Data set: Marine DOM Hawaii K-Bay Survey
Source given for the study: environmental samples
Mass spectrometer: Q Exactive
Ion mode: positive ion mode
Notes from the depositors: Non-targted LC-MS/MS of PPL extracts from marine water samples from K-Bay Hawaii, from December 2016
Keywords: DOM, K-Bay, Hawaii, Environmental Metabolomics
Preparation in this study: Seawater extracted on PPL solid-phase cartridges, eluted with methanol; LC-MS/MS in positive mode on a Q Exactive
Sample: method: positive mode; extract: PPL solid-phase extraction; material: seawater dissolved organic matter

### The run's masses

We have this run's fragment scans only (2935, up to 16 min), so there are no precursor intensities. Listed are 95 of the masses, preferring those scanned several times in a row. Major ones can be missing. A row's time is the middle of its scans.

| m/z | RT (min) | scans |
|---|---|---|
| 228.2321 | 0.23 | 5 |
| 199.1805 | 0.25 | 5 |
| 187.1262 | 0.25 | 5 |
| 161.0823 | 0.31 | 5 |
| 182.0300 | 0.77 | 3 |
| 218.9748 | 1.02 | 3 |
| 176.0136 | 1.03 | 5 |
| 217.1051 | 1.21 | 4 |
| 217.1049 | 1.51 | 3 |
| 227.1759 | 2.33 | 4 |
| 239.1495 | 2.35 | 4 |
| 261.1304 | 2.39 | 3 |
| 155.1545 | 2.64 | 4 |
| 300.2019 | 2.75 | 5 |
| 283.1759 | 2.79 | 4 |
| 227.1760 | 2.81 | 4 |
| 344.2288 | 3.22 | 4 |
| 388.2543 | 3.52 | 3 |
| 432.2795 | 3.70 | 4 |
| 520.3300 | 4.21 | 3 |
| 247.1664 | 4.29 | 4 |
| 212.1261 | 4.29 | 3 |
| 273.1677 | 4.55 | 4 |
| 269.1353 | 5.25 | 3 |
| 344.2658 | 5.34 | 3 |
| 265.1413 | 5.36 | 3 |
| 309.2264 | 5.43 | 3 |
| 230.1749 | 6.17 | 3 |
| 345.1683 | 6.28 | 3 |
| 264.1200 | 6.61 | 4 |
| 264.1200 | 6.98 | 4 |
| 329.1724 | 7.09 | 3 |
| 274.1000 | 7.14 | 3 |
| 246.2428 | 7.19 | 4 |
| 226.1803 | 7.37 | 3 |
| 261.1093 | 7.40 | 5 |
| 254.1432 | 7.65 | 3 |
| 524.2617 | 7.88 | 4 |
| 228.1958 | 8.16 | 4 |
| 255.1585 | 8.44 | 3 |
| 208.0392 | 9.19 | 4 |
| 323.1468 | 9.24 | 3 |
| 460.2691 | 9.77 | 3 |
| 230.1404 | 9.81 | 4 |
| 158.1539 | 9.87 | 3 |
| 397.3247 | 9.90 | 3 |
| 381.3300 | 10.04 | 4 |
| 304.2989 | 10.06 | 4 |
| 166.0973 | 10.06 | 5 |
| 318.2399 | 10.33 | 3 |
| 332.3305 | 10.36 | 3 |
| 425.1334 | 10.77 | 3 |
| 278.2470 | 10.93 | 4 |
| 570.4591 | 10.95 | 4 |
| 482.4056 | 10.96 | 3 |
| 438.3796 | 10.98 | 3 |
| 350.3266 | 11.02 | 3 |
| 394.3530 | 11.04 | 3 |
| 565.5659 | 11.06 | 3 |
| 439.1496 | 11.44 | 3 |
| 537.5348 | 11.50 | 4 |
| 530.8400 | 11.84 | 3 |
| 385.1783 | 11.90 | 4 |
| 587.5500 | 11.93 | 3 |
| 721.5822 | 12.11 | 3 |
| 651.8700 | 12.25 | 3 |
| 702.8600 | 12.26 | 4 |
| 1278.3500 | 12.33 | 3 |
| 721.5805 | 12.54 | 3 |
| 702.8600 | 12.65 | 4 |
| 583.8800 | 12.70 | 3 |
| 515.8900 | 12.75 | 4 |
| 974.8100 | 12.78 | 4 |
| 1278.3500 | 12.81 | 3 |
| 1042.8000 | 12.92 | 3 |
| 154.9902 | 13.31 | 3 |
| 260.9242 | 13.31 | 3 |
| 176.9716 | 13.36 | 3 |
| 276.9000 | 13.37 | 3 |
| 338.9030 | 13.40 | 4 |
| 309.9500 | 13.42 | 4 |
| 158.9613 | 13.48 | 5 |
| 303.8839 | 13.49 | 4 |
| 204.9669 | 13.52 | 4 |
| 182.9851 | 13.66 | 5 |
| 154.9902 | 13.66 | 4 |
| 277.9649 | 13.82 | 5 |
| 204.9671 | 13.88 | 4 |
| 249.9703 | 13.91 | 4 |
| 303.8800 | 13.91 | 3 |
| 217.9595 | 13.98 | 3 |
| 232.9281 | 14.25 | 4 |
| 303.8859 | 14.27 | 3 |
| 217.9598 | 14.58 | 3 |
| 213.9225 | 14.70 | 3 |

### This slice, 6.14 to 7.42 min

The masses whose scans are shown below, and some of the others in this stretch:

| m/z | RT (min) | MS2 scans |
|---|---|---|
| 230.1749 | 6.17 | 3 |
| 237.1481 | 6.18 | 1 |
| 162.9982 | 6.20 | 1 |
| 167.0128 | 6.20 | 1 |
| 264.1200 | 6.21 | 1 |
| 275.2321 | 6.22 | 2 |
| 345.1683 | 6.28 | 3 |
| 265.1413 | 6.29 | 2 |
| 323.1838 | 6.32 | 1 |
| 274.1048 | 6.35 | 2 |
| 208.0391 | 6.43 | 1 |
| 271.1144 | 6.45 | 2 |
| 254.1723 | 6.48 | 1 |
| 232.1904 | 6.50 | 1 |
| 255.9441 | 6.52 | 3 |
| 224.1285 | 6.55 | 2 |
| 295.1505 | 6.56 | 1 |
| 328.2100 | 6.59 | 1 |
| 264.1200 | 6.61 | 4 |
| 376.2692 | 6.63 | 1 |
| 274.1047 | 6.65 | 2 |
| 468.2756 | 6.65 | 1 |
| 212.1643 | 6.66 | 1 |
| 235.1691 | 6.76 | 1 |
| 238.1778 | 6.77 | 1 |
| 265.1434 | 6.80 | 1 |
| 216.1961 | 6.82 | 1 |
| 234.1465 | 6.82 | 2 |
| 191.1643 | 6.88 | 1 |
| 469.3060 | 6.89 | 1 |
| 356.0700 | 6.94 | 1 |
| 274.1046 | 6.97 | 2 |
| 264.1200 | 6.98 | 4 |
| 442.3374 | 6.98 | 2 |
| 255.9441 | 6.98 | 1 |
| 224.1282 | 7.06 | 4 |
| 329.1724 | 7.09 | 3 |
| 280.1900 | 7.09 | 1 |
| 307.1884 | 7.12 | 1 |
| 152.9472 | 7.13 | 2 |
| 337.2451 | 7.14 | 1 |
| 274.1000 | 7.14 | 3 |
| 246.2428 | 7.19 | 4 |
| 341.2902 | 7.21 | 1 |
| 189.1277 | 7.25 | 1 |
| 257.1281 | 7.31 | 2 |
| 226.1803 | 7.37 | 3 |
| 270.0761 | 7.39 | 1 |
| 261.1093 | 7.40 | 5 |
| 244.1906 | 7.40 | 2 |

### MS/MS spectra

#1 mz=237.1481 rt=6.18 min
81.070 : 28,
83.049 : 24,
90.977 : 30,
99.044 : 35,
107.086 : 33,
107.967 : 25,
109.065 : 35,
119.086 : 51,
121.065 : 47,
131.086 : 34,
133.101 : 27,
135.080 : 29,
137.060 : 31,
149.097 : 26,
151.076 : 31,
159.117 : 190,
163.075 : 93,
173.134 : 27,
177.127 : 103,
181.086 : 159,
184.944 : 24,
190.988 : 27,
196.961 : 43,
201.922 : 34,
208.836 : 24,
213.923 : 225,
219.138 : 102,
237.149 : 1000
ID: C14H21O3+; most likely C14H20O3 as [M+H]+. No structure assigned.
Fragment ions:
237.149 precursor
219.138 C14H19O2+ (H2O lost)
181.086 C10H13O3+ (C4H8 lost)
177.127 C12H17O+ (C2H4O2 lost)
163.075 C10H11O2+ (C4H10O lost)
159.117 C12H15+ (C2H6O3 lost)
151.076 C9H11O2+ (C5H10O lost)
149.097 C10H13O+ (C4H8O2 lost)
137.060 C8H9O2+
135.080 C9H11O+
133.101 C10H13+
131.086 C10H11+
121.065 C8H9O+
119.086 C9H11+
109.065 C7H9O+
107.086 C8H11+
99.044 C5H7O2+
83.049 C5H7O+
81.070 C6H9+

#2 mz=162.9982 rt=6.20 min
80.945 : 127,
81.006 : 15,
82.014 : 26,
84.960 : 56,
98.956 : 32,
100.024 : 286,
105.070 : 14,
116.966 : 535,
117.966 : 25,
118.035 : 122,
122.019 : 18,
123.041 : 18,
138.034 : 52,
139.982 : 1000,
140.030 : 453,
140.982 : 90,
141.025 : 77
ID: Likely inorganic or metal-containing ion.

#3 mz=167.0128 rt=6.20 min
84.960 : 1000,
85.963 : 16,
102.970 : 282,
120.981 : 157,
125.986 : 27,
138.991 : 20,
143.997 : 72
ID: Likely inorganic or metal-containing ion.

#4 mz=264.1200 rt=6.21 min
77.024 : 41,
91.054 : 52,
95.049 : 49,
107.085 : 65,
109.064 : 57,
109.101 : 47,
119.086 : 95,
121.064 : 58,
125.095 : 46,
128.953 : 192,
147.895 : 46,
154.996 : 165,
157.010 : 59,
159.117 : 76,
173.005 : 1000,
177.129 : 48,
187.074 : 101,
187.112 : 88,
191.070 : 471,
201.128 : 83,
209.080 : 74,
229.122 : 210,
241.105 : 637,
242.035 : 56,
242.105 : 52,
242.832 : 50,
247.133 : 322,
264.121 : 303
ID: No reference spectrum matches. No confident formula.

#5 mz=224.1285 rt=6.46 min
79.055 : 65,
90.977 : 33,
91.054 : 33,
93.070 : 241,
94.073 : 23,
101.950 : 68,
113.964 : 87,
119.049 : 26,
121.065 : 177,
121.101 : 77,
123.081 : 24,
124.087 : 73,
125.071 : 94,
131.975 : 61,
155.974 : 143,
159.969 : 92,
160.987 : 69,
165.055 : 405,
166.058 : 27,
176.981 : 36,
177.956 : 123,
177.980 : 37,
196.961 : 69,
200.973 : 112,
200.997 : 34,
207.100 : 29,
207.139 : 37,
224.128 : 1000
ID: Composition C12H18NO3+; not identified further.

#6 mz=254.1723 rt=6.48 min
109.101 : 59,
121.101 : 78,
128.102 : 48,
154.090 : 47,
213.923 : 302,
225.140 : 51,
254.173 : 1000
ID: Composition C12H25NNaO3+; not identified further. Another ion of the same compound would help confirm this.

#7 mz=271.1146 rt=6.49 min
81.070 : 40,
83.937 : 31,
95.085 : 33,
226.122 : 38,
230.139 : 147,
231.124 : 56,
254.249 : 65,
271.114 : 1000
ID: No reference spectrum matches. No confident formula.

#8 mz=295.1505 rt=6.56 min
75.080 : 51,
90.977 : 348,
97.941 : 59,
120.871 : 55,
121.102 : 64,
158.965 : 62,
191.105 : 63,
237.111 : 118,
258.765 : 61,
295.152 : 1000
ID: Best ion formula, uncertain: C14H24NaO5+. Another ion of the same compound would help confirm this.

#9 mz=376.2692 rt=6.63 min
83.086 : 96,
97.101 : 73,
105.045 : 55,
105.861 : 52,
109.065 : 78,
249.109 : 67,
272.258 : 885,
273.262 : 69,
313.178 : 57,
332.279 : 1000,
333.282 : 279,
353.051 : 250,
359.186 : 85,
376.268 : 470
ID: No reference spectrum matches. Formula candidates: C19H38NO6+, score 0.46. Mass differences fit CO2 to 332.279.

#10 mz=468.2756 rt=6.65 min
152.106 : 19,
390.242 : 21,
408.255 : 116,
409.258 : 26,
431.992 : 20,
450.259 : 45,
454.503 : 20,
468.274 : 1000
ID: Best ion formula, uncertain: C28H38NO5+.
Ranked candidates for C28H37NO5 [M+H]+:
0.12 CC(=O)OC1CC2C3(C)C=CC(=O)C(C)(C)C3CC(O)C2(C)C2=CCC(C3=CCN=C3O)C21C
0.03 CC(=O)OC1CC2C(C)(C)C(=O)C=CC2(C)C2CCC3(C)C(=CC(=O)OC3C3=CNCC3)C12C
0.85 not listed
Fragment ions:
468.274 precursor
408.255 C26H34NO3+ (C2H4O2 lost)
390.242 C26H32NO2+ (C2H6O3 lost)
152.106 C9H14NO+

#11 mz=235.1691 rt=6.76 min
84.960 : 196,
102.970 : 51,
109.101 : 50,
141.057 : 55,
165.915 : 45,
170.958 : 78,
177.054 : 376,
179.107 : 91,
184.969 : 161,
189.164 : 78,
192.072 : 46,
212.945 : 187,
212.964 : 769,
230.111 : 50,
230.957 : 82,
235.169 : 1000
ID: Composition C15H23O2+; not identified further. This scan alone may not settle the call. Some main peaks are unassigned, so the spectrum may be mixed.

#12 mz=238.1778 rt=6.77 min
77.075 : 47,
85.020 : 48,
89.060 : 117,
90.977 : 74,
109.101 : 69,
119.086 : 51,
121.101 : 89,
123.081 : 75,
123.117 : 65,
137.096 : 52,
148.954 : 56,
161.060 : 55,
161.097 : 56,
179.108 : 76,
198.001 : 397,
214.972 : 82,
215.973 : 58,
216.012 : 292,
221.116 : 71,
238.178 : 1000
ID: Best ion formula, uncertain: C12H25NNaO2+. This scan alone may not settle the call.

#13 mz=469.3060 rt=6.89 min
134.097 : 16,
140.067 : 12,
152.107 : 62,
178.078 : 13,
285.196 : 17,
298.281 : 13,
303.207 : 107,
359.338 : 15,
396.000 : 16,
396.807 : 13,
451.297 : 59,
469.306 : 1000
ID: Best formula C28H40N2O4 as [M+H]+; not identified further.
Fragment ions:
469.306 precursor
451.297 C28H39N2O3+ (H2O lost)
303.207 C18H27N2O2+
285.196 C18H25N2O+
178.078 C14H10+•
152.107 C9H14NO+
134.097 C9H12N+

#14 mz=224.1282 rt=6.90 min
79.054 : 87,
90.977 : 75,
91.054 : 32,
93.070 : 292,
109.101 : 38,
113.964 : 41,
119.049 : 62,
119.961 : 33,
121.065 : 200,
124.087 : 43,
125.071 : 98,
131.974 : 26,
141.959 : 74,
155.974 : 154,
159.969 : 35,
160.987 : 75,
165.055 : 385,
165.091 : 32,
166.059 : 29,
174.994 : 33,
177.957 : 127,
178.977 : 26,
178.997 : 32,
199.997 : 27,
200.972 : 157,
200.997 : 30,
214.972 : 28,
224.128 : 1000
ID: Composition C12H18NO3+; not identified further.
Fragment ions:
224.128 precursor
165.091 C10H13O2+ (C2H5NO lost)
165.055 C9H9O3+ (C3H9N lost)
121.065 C8H9O+
119.049 C8H7O+
109.101 C8H13+
93.070 C7H9+
91.054 C7H7+
79.054 C6H7+

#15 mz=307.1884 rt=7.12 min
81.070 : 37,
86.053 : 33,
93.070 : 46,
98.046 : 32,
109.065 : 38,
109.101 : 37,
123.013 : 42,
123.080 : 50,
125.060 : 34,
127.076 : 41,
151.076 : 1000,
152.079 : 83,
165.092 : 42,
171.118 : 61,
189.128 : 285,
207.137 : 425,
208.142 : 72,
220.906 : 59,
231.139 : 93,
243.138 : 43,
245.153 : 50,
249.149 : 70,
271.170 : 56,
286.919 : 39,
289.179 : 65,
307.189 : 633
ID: Composition C18H27O4+; not identified further.
Fragment ions:
307.189 precursor
289.179 C18H25O3+ (H2O lost)
271.170 C18H23O2+ (2 H2O lost)
249.149 C15H21O3+ (C3H6O lost)
245.153 C16H21O2+ (C2H6O2 lost)
243.138 C16H19O2+
231.139 C15H19O2+ (C3H8O2 lost)
207.137 C13H19O2+
189.128 C13H17O+
171.118 C13H15+
165.092 C10H13O2+
151.076 C9H11O2+
127.076 C7H11O2+
123.080 C8H11O+
93.070 C7H9+

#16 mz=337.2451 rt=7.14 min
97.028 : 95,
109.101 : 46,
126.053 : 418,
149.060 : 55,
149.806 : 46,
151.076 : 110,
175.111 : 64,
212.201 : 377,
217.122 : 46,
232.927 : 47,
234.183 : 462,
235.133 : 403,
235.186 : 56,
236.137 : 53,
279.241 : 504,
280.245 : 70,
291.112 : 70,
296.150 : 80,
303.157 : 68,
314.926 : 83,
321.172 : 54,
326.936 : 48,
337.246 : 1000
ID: Tentatively 2-[3-(decanoylamino)propyl-dimethylazaniumyl]acetate, CCCCCCCCCC(=O)NCCC[N+](C)(C)CC(=O)[O-] (C17H34N2O3, [M+Na]+).
Ranked candidates for C17H34N2O3 [M+Na]+:
0.68 2-[3-(decanoylamino)propyl-dimethylazaniumyl]acetate, CCCCCCCCCC(=O)NCCC[N+](C)(C)CC(=O)[O-]
0.32 not listed
Fragment ions:
337.246 precursor
279.241 C15H32N2NaO+ (C2H2O2 lost)
234.183 C13H25NNaO+
212.201 C13H26NO+
175.111 C12H15O+
151.076 C9H11O2+
149.060 C9H9O2+
126.053 C4H9NNaO2+
109.101 C8H13+
97.028 C5H5O2+

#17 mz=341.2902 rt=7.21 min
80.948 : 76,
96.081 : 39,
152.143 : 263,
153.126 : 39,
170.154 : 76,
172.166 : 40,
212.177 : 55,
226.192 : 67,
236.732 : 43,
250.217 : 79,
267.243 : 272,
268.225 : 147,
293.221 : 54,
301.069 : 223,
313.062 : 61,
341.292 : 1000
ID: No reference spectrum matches. No confident formula.

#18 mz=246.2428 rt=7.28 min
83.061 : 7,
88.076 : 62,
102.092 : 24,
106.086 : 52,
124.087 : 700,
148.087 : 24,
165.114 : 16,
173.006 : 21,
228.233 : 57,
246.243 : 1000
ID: Composition C14H32NO2+; not identified further.

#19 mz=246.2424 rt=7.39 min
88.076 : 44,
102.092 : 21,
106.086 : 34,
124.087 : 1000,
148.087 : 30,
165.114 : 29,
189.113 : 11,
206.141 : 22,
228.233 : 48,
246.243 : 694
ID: Composition C14H32NO2+; not identified further.

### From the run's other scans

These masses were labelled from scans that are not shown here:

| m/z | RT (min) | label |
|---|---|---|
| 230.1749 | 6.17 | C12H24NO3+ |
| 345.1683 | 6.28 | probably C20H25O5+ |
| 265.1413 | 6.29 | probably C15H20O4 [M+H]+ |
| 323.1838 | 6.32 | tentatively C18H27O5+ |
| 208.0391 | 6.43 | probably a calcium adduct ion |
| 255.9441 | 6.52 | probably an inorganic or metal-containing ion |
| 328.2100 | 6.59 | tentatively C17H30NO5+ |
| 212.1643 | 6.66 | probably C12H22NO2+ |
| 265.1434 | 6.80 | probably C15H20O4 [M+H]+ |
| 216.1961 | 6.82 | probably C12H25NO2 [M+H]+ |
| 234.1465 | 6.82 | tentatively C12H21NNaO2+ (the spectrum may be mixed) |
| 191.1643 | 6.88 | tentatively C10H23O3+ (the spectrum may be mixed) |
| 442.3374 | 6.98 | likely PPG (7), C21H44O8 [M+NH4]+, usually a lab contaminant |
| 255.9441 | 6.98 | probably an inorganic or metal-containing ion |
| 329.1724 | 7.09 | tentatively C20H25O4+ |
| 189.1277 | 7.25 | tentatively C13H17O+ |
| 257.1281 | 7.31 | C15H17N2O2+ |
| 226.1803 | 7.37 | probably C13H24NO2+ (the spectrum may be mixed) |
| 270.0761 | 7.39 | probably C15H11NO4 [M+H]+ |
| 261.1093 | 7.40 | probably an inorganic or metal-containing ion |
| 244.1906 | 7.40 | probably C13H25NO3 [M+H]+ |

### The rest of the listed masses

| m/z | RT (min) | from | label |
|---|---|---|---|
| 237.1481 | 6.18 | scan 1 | probably C14H20O3 [M+H]+ |
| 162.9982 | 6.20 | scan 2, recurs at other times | probably an inorganic or metal-containing ion (perhaps background, or a peak's tail) |
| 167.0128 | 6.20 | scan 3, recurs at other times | probably an inorganic or metal-containing ion (perhaps background, or a peak's tail) |
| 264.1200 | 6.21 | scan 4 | unlabelled |
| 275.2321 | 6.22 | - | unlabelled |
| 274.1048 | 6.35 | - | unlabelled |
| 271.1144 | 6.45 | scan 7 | unlabelled |
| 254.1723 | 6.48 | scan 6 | probably C12H25NNaO3+ |
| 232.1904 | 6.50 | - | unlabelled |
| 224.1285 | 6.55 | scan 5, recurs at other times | probably C12H18NO3+ (perhaps background, or a peak's tail) |
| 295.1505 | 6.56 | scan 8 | tentatively C14H24NaO5+ |
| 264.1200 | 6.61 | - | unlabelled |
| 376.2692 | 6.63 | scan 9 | unlabelled |
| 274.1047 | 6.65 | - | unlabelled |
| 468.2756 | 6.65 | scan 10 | tentatively C28H38NO5+ |
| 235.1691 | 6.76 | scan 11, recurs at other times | probably C15H23O2+ (the spectrum may be mixed) (perhaps background, or a peak's tail) |
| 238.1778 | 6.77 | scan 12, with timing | probably [M+Na]+ of the molecule that gives 216.1961 (C12H25NO2) |
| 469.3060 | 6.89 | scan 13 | probably C28H40N2O4 [M+H]+ |
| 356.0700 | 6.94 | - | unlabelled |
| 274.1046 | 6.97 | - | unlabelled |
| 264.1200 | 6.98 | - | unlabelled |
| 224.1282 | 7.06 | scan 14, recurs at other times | C12H18NO3+ (perhaps background, or a peak's tail) |
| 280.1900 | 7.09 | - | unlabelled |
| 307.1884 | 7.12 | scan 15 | C18H27O4+ |
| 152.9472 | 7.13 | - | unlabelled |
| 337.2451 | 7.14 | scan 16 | tentatively 2-[3-(decanoylamino)propyl-dimethylazaniumyl]acetate, C17H34N2O3 [M+Na]+, usually a lab contaminant |
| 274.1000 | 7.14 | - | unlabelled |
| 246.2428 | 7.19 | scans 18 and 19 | probably C14H32NO2+ |
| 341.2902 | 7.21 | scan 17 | unlabelled |

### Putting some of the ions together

- At 6.82 min, 2 masses probably come from one molecule, C12H25NO2: 216.1961 [M+H]+ and 238.1778 [M+Na]+.